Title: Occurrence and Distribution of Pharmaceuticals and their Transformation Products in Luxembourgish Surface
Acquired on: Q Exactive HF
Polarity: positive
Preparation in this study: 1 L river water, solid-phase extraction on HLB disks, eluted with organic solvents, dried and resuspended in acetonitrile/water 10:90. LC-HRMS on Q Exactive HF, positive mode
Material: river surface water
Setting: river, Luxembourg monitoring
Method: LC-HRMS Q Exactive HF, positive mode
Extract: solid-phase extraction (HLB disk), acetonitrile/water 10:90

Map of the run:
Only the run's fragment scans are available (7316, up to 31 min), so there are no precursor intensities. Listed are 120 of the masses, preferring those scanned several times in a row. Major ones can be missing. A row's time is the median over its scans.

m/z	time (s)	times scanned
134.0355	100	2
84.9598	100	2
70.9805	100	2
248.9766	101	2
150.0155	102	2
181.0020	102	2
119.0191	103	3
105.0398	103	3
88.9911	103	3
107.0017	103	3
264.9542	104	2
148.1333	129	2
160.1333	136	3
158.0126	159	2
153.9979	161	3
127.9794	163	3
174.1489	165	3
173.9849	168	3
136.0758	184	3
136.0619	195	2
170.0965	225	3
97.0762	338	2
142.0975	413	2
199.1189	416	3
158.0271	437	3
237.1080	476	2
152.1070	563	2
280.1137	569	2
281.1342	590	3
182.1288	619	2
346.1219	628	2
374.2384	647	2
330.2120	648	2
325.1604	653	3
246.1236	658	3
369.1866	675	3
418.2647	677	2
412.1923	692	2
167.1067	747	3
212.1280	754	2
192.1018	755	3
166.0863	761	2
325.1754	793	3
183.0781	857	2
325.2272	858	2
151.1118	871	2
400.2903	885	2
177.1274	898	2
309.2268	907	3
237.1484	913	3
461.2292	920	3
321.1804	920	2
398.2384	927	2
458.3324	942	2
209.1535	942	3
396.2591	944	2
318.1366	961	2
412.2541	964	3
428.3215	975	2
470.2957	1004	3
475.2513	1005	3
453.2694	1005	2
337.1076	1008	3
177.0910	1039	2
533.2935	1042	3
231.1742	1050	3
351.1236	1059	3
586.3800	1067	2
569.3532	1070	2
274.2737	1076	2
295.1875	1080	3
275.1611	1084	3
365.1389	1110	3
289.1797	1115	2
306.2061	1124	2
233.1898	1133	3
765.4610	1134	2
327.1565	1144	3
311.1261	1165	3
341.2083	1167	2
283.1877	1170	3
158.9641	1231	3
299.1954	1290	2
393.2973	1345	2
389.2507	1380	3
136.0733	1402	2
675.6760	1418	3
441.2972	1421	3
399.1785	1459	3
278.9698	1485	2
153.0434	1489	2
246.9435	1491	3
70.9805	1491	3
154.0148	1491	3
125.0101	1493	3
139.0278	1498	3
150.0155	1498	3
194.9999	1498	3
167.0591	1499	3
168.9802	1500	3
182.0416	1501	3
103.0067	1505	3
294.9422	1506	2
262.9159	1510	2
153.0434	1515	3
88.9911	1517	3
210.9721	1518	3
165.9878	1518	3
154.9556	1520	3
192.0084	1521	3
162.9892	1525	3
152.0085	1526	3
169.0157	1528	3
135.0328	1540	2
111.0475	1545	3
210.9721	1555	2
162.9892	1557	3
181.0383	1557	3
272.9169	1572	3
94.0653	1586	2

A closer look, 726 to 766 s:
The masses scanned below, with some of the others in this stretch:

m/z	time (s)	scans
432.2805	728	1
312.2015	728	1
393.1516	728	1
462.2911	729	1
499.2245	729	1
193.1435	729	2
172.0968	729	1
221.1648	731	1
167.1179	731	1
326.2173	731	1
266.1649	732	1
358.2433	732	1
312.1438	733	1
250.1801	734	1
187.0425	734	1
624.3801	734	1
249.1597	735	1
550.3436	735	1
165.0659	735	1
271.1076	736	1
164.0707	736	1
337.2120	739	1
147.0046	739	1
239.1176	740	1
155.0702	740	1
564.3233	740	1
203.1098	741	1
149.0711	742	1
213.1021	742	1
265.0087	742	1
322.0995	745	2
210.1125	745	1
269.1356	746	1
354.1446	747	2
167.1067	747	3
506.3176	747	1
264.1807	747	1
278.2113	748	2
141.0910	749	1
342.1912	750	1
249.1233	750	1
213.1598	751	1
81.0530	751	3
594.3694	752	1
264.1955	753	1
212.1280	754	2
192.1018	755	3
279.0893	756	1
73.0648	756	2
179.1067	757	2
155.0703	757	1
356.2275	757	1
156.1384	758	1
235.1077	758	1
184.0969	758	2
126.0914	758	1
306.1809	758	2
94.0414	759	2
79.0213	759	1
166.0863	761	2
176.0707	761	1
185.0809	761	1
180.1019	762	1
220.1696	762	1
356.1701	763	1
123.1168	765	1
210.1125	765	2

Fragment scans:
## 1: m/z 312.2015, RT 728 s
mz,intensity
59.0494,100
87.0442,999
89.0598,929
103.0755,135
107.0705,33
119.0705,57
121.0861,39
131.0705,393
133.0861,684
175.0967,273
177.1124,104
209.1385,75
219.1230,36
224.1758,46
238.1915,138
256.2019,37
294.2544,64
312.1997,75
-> Likely formula C13H26O7 ([M+NH4]+, ion C13H30NO7+).
Structure candidates for C13H26O7 [M+NH4]+, most likely first: 0.29 COCCOCCOCCOCCOCCC(=O)OC; 0.04 OCCOCCOCCOCCOCCOCC1CO1; 0.04 COCCOCCOCCOCCOCCOCC=O; 0.63 other
Peak formulas, by exact mass: 59.0494 = C3H7O+; 87.0442 = C4H7O2+; 89.0598 = C4H9O2+; 103.0755 = C5H11O2+; 119.0705 = C5H11O3+ loss of C8H19NO4; 131.0705 = C6H11O3+; 133.0861 = C6H13O3+ loss of C7H17NO4; 177.1124 = C8H17O4+ loss of C5H13NO3; 209.1385 = C9H21O5+ loss of C4H9NO2; 312.1997 = precursor

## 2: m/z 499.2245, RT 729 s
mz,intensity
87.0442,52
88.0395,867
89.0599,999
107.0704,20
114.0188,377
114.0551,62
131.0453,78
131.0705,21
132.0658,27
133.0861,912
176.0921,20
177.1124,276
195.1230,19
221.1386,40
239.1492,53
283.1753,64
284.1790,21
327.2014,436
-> Small ions: 133.0861 C6H13O3+, 114.0551 C5H8NO2+, 114.0188 C4H4NO3+, 89.0599 C4H9O2+, 88.0395 C3H6NO2+, 87.0442 C4H7O2+. Often a marker: 133.0861 (polyethylene glycol unit), 89.0599 (polyethylene glycol unit); isomers are possible. Ranked ion formulas (unconfirmed): C18H35N4O12+ 0.39. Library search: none.

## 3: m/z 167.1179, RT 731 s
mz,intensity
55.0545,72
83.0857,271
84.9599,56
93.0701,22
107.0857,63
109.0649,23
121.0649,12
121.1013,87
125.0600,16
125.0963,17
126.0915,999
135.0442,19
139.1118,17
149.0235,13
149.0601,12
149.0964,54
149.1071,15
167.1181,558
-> The ion is C9H15N2O+.
Peak formulas, by exact mass: 55.0545 = C4H7+ loss of C5H8N2O; 83.0857 = C6H11+ loss of C3H4N2O; 107.0857 = C8H11+ loss of CH4N2O; 126.0915 = C7H12NO+ loss of C2H3N; 167.1181 = precursor

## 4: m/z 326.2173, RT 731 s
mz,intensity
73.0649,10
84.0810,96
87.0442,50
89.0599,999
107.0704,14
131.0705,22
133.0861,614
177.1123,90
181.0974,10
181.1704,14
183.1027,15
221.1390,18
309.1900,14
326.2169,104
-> The ion is C14H32NO7+.
Peak formulas, by exact mass: 87.0442 = C4H7O2+; 89.0599 = C4H9O2+; 133.0861 = C6H13O3+ loss of C8H19NO4; 177.1123 = C8H17O4+ loss of C6H15NO3; 326.2169 = precursor

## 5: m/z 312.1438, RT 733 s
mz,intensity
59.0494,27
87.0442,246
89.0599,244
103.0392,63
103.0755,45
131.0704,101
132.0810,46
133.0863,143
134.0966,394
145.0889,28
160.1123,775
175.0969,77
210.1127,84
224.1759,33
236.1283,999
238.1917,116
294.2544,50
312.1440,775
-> Likely formula C15H21NO6 ([M+H]+, ion C15H22NO6+). Class: Benzene and substituted derivatives.
Structure candidates for C15H21NO6 [M+H]+, most likely first: 0.06 Cc1cccc(N(CCOCC(=O)O)CCOCC(=O)O)c1 (in silico); 0.03 Cc1ccc(N(CCOCC(=O)O)CCOCC(=O)O)cc1 (in silico); 0.03 COC(=O)OCCN(CCOC(=O)OC)c1cccc(C)c1; 0.88 other
Peak formulas, by exact mass: 87.0442 = C4H7O2+; 89.0599 = C4H9O2+; 103.0392 = C4H7O3+; 103.0755 = C5H11O2+; 131.0704 = C6H11O3+ loss of C9H11NO3; 132.0810 = C9H10N+ loss of C6H12O6; 133.0863 = C6H13O3+ loss of C9H9NO3; 134.0966 = C9H12N+ loss of C6H10O6; 160.1123 = C11H14N+ loss of C4H8O6; 175.0969 = C8H15O4+ loss of C7H7NO2; 210.1127 = C11H16NO3+ loss of C4H6O3; 236.1283 = C13H18NO3+ loss of C2H4O3; 312.1440 = precursor

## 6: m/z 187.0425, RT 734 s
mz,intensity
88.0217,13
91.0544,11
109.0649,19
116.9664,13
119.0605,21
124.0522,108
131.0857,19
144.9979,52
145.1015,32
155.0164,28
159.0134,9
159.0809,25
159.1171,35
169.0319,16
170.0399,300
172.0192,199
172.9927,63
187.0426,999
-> Likely formula C8H10O3S ([M+H]+, ion C8H11O3S+). Class: Phenols.
Structure candidates for C8H10O3S [M+H]+, most likely first: 0.16 COc1cc([S+](C)[O-])ccc1O (in silico); 0.84 other
Peak formulas, by exact mass: 109.0649 = C7H9O+ loss of CH2O2S; 124.0522 = C7H8O2+•; 155.0164 = C7H7O2S+ loss of CH4O; 169.0319 = C8H9O2S+ loss of H2O; 170.0399 = C8H10O2S+•; 172.0192 = C7H8O3S+•; 187.0426 = precursor

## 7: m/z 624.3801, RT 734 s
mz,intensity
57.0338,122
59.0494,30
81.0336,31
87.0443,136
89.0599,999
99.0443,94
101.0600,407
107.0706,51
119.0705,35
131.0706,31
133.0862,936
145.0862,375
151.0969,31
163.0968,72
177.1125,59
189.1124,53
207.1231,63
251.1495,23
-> Likely formula C26H54O15 ([M+NH4]+, ion C26H58NO15+).
Peak formulas, by exact mass: 57.0338 = C3H5O+; 87.0443 = C4H7O2+; 89.0599 = C4H9O2+; 99.0443 = C5H7O2+; 101.0600 = C5H9O2+; 107.0706 = C4H11O3+; 133.0862 = C6H13O3+; 145.0862 = C7H13O3+; 163.0968 = C7H15O4+; 177.1125 = C8H17O4+; 189.1124 = C9H17O4+; 207.1231 = C9H19O5+

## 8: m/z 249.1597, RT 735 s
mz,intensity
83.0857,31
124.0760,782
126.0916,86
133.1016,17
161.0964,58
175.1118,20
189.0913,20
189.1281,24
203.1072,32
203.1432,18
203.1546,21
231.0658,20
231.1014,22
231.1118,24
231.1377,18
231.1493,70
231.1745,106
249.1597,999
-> The ion is C14H21N2O2+.
Peak formulas, by exact mass: 124.0760 = C7H10NO+ loss of C7H11NO; 126.0916 = C7H12NO+ loss of C7H9NO; 161.0964 = C11H13O+ loss of C3H8N2O; 203.1072 = C13H15O2+ loss of CH6N2; 231.1493 = C14H19N2O+ loss of H2O; 249.1597 = precursor

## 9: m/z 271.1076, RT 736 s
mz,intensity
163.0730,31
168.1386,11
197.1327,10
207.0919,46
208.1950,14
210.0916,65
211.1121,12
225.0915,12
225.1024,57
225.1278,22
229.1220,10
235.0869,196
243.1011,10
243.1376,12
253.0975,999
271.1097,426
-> Likely formula C15H14N2O3 ([M+H]+, ion C15H15N2O3+).
Structure candidates, most likely first: 0.10 Apaziquone, Cn1c(C=CCO)c(CO)c2c1C(=O)C=C(N1CC1)C2=O as [M+H-H2O]+; 0.03 2-[(4-hydroxy-3,5-dimethylphenyl)diazenyl]benzoic acid, Cc1cc(N=Nc2ccccc2C(=O)O)cc(C)c1O as [M+H]+; 0.87 other
Peak formulas, by exact mass: 207.0919 = C14H11N2+ loss of CH2O2 + H2O; 210.0916 = C14H12NO+ loss of CH3NO2; 225.1024 = C14H13N2O+ loss of CH2O2; 235.0869 = C15H11N2O+ loss of 2 H2O; 253.0975 = C15H13N2O2+ loss of H2O; 271.1097 = precursor

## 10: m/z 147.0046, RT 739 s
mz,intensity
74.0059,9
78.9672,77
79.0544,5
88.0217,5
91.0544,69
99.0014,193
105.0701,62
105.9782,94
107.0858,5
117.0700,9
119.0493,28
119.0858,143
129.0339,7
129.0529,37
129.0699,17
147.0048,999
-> The ion is C4H7N2S2+.
Peak formulas, by exact mass: 74.0059 = C2H4NS+ loss of C2H3NS; 78.9672 = CH3S2+ loss of C3H4N2; 99.0014 = C3H3N2S+ loss of CH4S; 105.9782 = C2H4NS2+ loss of C2H3N; 147.0048 = precursor

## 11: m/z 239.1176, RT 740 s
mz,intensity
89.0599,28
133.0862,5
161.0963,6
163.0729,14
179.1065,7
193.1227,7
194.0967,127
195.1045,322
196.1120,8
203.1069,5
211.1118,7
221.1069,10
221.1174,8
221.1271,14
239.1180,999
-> Likely formula C15H14N2O ([M+H]+, ion C15H15N2O+).
Structure candidates for C15H14N2O [M+H]+, most likely first: 0.12 O=CNN1c2ccccc2CCc2ccccc21 (in silico); 0.07 9-ethyl-3-carbazolecarboxaldehyde oxime, CCn1c2ccccc2c2cc(C=NO)ccc21; 0.81 other
Peak formulas, by exact mass: 194.0967 = C14H12N+ loss of CH3NO; 195.1045 = C14H13N+•; 239.1180 = precursor

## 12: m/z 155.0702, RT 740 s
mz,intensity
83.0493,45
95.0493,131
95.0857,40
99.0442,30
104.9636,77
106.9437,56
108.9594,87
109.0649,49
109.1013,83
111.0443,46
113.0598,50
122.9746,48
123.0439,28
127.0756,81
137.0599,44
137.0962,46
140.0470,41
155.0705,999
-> The ion is C8H11O3+.
Peak formulas, by exact mass: 83.0493 = C5H7O+ loss of C3H4O2; 95.0493 = C6H7O+ loss of C2H4O2; 99.0442 = C5H7O2+ loss of C3H4O; 109.0649 = C7H9O+ loss of CH2O2; 111.0443 = C6H7O2+ loss of C2H4O; 113.0598 = C6H9O2+ loss of C2H2O; 123.0439 = C7H7O2+ loss of CH4O; 127.0756 = C7H11O2+ loss of CO; 137.0599 = C8H9O2+ loss of H2O; 140.0470 = C7H8O3+•; 155.0705 = precursor

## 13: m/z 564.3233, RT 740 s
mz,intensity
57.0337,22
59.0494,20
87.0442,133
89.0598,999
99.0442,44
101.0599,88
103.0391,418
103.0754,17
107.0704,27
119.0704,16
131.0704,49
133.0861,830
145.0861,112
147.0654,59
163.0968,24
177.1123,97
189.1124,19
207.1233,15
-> Likely formula C23H46O14 ([M+NH4]+, ion C23H50NO14+).
Peak formulas, by exact mass: 87.0442 = C4H7O2+; 89.0598 = C4H9O2+; 99.0442 = C5H7O2+; 101.0599 = C5H9O2+; 103.0391 = C4H7O3+; 131.0704 = C6H11O3+; 133.0861 = C6H13O3+; 145.0861 = C7H13O3+; 147.0654 = C6H11O4+; 177.1123 = C8H17O4+

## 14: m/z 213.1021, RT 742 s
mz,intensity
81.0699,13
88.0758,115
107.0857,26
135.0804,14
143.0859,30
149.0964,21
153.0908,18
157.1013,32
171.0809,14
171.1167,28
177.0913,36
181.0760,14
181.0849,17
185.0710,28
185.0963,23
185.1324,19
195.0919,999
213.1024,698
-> Likely formula C13H12N2O ([M+H]+, ion C13H13N2O+).
Structure candidates for C13H12N2O [M+H]+, most likely first: 0.28 Cordysinin C, CC(O)c1nccc2c1[nH]c1ccccc12; 0.06 1-(9H-pyrido[3,4-b]indol-3-yl)ethanol, CC(O)c1cc2c(cn1)[nH]c1ccccc12; 0.05 2-(9H-beta-Carbolin-1-yl)ethanol, OCCc1nccc2c1[nH]c1ccccc12; 0.61 other
Peak formulas, by exact mass: 195.0919 = C13H11N2+ loss of H2O; 213.1024 = precursor

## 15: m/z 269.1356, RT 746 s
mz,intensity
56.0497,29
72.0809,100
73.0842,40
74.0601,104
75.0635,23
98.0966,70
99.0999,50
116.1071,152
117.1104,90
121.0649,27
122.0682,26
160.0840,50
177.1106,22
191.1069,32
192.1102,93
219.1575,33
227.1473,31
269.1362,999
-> Small ions: 116.1071 C6H14NO+, 98.0966 C6H12N+, 74.0601 C3H8NO+, 72.0809 C4H10N+, 56.0497 C3H6N+. No confident formula. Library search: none.

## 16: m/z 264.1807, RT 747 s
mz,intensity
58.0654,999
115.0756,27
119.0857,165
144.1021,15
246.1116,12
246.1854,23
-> Tentative composition C12H26NO5+.
Peak formulas, by exact mass: 58.0654 = C3H8N+; 119.0857 = C9H11+

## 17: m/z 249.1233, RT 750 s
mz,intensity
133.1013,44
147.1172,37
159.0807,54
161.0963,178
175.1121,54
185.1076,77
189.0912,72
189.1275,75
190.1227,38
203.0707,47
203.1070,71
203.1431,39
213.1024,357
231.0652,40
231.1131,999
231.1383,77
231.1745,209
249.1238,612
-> Tentative composition C13H17N2O3+.
Peak formulas, by exact mass: 133.1013 = C10H13+ loss of C3H4N2O3; 159.0807 = C11H11O+ loss of C2H6N2O2; 161.0963 = C11H13O+ loss of C2H4N2O2; 175.1121 = C12H15O+ loss of CH2N2O2; 185.1076 = C12H13N2+ loss of CH2O2 + H2O; 189.0912 = C12H13O2+ loss of CH4N2O; 203.0707 = C12H11O3+ loss of CH6N2; 213.1024 = C13H13N2O+ loss of 2 H2O; 231.1131 = C13H15N2O2+ loss of H2O; 249.1238 = precursor

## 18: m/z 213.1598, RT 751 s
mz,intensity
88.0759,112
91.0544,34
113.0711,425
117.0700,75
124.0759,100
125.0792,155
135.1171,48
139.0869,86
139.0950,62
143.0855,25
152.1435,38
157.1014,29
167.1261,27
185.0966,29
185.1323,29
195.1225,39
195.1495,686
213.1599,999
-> The ion is C11H21N2O2+.
Peak formulas, by exact mass: 88.0759 = C4H10NO+ loss of C7H11NO; 91.0544 = C7H7+; 113.0711 = C5H9N2O+ loss of C6H12O; 117.0700 = C9H9+; 124.0759 = C7H10NO+ loss of C4H11NO; 135.1171 = C10H15+ loss of CH6N2O2; 139.0869 = C7H11N2O+ loss of C4H10O; 152.1435 = C10H18N+ loss of CH3NO2; 195.1495 = C11H19N2O+ loss of H2O; 213.1599 = precursor

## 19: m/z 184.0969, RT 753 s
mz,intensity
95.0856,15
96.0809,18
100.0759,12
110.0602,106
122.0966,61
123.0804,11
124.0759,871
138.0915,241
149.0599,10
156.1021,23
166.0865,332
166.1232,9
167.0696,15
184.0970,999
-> Likely formula C9H13NO3 ([M+H]+, ion C9H14NO3+).
Structure candidates for C9H13NO3 [M+H]+, most likely first: 0.07 CC1(C)OC(=O)C2C(=O)NCCC21; 0.04 O=C(O)CC12CCCN1C(=O)CC2 (in silico); 0.89 other
Peak formulas, by exact mass: 110.0602 = C6H8NO+ loss of C3H6O2; 122.0966 = C8H12N+ loss of CH2O3; 124.0759 = C7H10NO+ loss of C2H4O2; 138.0915 = C8H12NO+ loss of CH2O2; 166.0865 = C9H12NO2+ loss of H2O; 184.0970 = precursor

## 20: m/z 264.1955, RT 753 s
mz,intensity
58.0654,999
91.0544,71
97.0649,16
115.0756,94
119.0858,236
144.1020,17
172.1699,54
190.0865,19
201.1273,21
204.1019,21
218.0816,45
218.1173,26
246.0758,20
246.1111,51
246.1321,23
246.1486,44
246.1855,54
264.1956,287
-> Tentatively Tramadol, COc1cccc(C2(O)CCCCC2CN(C)C)c1 or a related isomer (C16H25NO2, [M+H]+).
Structure candidates for C16H25NO2 [M+H]+, most likely first: 0.38 Tramadol, COc1cccc(C2(O)CCCCC2CN(C)C)c1; 0.12 CC1CCCC(CN(C)C)C1(O)c1cccc(O)c1; 0.10 Desvenlafaxine, CN(C)CC(c1ccc(O)cc1)C1(O)CCCCC1; 0.03 CC1CCC(CN(C)C)C(O)(c2cccc(O)c2)C1; 0.37 other
Peak formulas, by exact mass: 58.0654 = C3H8N+; 91.0544 = C7H7+ loss of C9H19NO2; 115.0756 = C6H11O2+ loss of C10H15N; 119.0858 = C9H11+ loss of C7H15NO2; 172.1699 = C10H22NO+ loss of C6H4O; 246.1855 = C16H24NO+ loss of H2O; 264.1956 = precursor

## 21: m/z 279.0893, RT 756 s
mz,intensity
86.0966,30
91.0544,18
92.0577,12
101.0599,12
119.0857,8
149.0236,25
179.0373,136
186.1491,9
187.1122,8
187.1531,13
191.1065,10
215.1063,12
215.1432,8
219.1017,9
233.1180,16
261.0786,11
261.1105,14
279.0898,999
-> Ranked ion formulas (unconfirmed): C14H16ClN2O2+ 0.88. Top candidate: [M+H]+ of C14H15ClN2O2. Assuming C14H16ClN2O2+: assigned ions: 261.0786 C14H14ClN2O+, 215.1063 C14H15O2+, 191.1065 C12H15O2+, 187.1122 C13H15O+, 179.0373 C9H8ClN2+, 119.0857 C9H11+, 101.0599 C5H9O2+, 91.0544 C7H7+, 86.0966 C5H12N+. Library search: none.

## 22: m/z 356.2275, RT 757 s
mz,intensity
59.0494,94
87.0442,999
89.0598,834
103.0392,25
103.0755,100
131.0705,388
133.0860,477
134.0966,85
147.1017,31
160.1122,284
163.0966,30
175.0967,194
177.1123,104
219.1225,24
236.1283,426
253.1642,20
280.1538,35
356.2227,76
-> The ion is C15H34NO8+.
Peak formulas, by exact mass: 59.0494 = C3H7O+; 87.0442 = C4H7O2+; 89.0598 = C4H9O2+; 103.0755 = C5H11O2+; 131.0705 = C6H11O3+; 133.0860 = C6H13O3+; 160.1122 = C11H14N+; 175.0967 = C8H15O4+; 177.1123 = C8H17O4+ loss of C7H17NO4

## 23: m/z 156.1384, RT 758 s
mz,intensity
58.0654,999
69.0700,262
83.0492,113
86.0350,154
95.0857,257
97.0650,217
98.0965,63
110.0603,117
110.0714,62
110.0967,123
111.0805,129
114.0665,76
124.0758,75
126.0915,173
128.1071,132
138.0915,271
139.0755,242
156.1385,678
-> Likely formula C9H17NO ([M+H]+, ion C9H18NO+).
Structure candidates for C9H17NO [M+H]+, most likely first: 0.33 Triacetonamine, CC1(C)CC(=O)CC(C)(C)N1; 0.67 other
Peak formulas, by exact mass: 58.0654 = C3H8N+ loss of C6H10O; 69.0700 = C5H9+ loss of C4H9NO; 83.0492 = C5H7O+ loss of C4H11N; 95.0857 = C7H11+ loss of C2H7NO; 97.0650 = C6H9O+ loss of C3H9N; 98.0965 = C6H12N+ loss of C3H6O; 110.0967 = C7H12N+ loss of C2H6O; 111.0805 = C7H11O+ loss of C2H7N; 126.0915 = C7H12NO+ loss of C2H6; 128.1071 = C7H14NO+ loss of C2H4; 156.1385 = precursor

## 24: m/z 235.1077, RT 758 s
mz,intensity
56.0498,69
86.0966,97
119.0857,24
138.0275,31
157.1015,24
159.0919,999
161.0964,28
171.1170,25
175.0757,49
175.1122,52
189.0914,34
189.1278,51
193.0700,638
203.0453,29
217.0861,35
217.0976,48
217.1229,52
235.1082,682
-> Likely formula C12H14N2O3 ([M+H]+, ion C12H15N2O3+).
Peak formulas, by exact mass: 56.0498 = C3H6N+ loss of C9H9NO3; 159.0919 = C10H11N2+ loss of C2H4O3; 175.0757 = C11H11O2+ loss of CH4N2O; 217.0976 = C12H13N2O2+ loss of H2O; 235.1082 = precursor

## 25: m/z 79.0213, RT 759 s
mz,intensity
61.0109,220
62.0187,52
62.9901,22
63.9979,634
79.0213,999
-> C2H6OS, seen as [M+H]+; assigned to Dimethyl sulfoxide, C[S+](C)[O-].
Structure candidates for C2H6OS [M+H]+, most likely first: 0.90 Dimethyl sulfoxide, C[S+](C)[O-]; 0.10 other
Peak formulas, by exact mass: 61.0109 = C2H5S+ loss of H2O; 79.0213 = precursor

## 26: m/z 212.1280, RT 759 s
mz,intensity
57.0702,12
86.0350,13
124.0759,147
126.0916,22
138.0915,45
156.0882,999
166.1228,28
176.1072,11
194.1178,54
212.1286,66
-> Likely formula C11H17NO3 ([M+H]+, ion C11H18NO3+). Some main peaks are unassigned, so the spectrum may be mixed.

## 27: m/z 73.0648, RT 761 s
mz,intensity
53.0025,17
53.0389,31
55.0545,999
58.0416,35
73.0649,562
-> Likely formula C4H8O ([M+H]+, ion C4H9O+). Class: Organooxygen compounds.
Structure candidates for C4H8O [M+H]+, most likely first: 0.47 Butanone, CCC(C)=O; 0.11 2-methylpropanal, CC(C)C=O; 0.42 other
Peak formulas, by exact mass: 55.0545 = C4H7+ loss of H2O; 73.0649 = precursor

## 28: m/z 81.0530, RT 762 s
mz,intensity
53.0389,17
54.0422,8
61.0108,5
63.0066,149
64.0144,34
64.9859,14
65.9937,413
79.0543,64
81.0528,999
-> Tentative composition C5H6N+. What was isolated is the M+1 isotope of that ion.

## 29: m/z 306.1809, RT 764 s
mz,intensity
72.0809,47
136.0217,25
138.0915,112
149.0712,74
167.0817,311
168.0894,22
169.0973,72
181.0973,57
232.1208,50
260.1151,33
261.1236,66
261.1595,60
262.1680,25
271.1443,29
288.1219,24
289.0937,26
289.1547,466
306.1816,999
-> Tentative composition C16H24N3O3+.
Peak formulas, by exact mass: 72.0809 = C4H10N+; 138.0915 = C8H12NO+ loss of C8H12N2O2; 149.0712 = C8H9N2O+ loss of C8H15NO2; 167.0817 = C8H11N2O2+ loss of C8H13NO; 169.0973 = C8H13N2O2+ loss of C8H11NO; 181.0973 = C9H13N2O2+ loss of C7H11NO; 232.1208 = C13H16N2O2+•; 261.1236 = C14H17N2O3+ loss of C2H7N; 261.1595 = C15H21N2O2+ loss of CH3NO; 271.1443 = C16H19N2O2+ loss of H2O + NH3; 289.1547 = C16H21N2O3+ loss of NH3; 306.1816 = precursor

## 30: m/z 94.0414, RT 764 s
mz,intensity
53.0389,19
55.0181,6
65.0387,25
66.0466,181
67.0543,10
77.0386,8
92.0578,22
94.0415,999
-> Precursor loses CO to 66.0466. Small ions: 65.0387 C5H5+, 53.0389 C4H5+. No confident formula. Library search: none.

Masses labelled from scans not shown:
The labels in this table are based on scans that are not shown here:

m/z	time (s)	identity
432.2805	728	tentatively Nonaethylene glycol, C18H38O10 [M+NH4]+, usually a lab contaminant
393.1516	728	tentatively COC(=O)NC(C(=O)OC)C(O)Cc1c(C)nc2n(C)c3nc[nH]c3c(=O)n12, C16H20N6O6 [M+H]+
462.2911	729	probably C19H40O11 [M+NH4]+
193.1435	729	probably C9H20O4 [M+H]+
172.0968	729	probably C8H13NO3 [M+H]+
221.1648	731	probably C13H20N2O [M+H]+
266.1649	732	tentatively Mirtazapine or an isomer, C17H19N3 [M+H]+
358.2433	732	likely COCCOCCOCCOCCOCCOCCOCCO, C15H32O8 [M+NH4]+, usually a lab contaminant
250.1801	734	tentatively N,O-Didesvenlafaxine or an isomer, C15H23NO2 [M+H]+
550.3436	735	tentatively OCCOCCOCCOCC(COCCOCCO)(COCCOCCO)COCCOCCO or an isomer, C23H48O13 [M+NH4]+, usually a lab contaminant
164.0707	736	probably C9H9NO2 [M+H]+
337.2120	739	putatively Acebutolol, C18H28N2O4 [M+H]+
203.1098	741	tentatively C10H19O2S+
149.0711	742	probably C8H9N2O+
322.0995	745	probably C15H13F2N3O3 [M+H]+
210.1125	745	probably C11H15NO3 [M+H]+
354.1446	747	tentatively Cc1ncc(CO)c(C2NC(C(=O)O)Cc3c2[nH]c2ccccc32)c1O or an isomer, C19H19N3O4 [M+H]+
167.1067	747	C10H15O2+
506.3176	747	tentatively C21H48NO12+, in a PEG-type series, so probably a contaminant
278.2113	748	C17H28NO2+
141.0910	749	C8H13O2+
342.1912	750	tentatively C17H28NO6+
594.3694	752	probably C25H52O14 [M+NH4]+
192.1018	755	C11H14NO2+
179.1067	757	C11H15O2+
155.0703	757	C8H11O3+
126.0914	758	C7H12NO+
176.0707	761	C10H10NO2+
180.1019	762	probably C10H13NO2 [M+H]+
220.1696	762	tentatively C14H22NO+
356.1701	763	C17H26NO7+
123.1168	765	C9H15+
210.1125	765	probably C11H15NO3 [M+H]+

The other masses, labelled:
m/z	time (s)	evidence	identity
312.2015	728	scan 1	probably C13H26O7 [M+NH4]+
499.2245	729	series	probably an ethoxylated polymer, in a series with steps of C2H4O
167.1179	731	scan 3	C9H15N2O+
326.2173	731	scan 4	C14H32NO7+
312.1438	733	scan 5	probably C15H21NO6 [M+H]+
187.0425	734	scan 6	probably C8H10O3S [M+H]+
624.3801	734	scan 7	probably C26H54O15 [M+NH4]+, in a PEG-type series, so probably a contaminant
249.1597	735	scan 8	C14H21N2O2+
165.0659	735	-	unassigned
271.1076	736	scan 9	probably C15H14N2O3 [M+H]+
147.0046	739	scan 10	C4H7N2S2+
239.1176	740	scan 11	probably C15H14N2O [M+H]+
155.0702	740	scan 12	C8H11O3+
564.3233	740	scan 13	probably C23H46O14 [M+NH4]+
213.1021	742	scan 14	probably C13H12N2O [M+H]+
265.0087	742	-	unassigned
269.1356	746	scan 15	unassigned
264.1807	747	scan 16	tentatively C12H26NO5+
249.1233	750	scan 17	tentatively C13H17N2O3+
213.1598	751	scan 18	C11H21N2O2+
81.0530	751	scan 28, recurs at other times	perhaps an isotope peak of C5H6N+ (perhaps background, or a peak's tail)
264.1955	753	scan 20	tentatively Tramadol or an isomer, C16H25NO2 [M+H]+
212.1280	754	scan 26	probably C11H17NO3 [M+H]+ (the spectrum may be mixed)
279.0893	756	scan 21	unassigned
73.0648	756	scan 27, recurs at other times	probably C4H8O [M+H]+ (perhaps background, or a peak's tail)
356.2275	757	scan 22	C15H34NO8+
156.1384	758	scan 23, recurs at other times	probably C9H17NO [M+H]+ (perhaps background, or a peak's tail)
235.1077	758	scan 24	probably C12H14N2O3 [M+H]+
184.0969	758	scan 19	probably C9H13NO3 [M+H]+
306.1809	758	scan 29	tentatively C16H24N3O3+
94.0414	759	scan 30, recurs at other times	unassigned (perhaps background, or a peak's tail)
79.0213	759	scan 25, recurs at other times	Dimethyl sulfoxide, C2H6OS [M+H]+, usually a lab contaminant (perhaps background, or a peak's tail)
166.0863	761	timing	probably [M+H-H2O]+ of the molecule that gives 184.0969 (C9H13NO3)
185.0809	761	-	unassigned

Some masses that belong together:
- At 758 s, 2 masses probably come from one molecule, C9H13NO3: 184.0969 [M+H]+ and 166.0863 [M+H-H2O]+.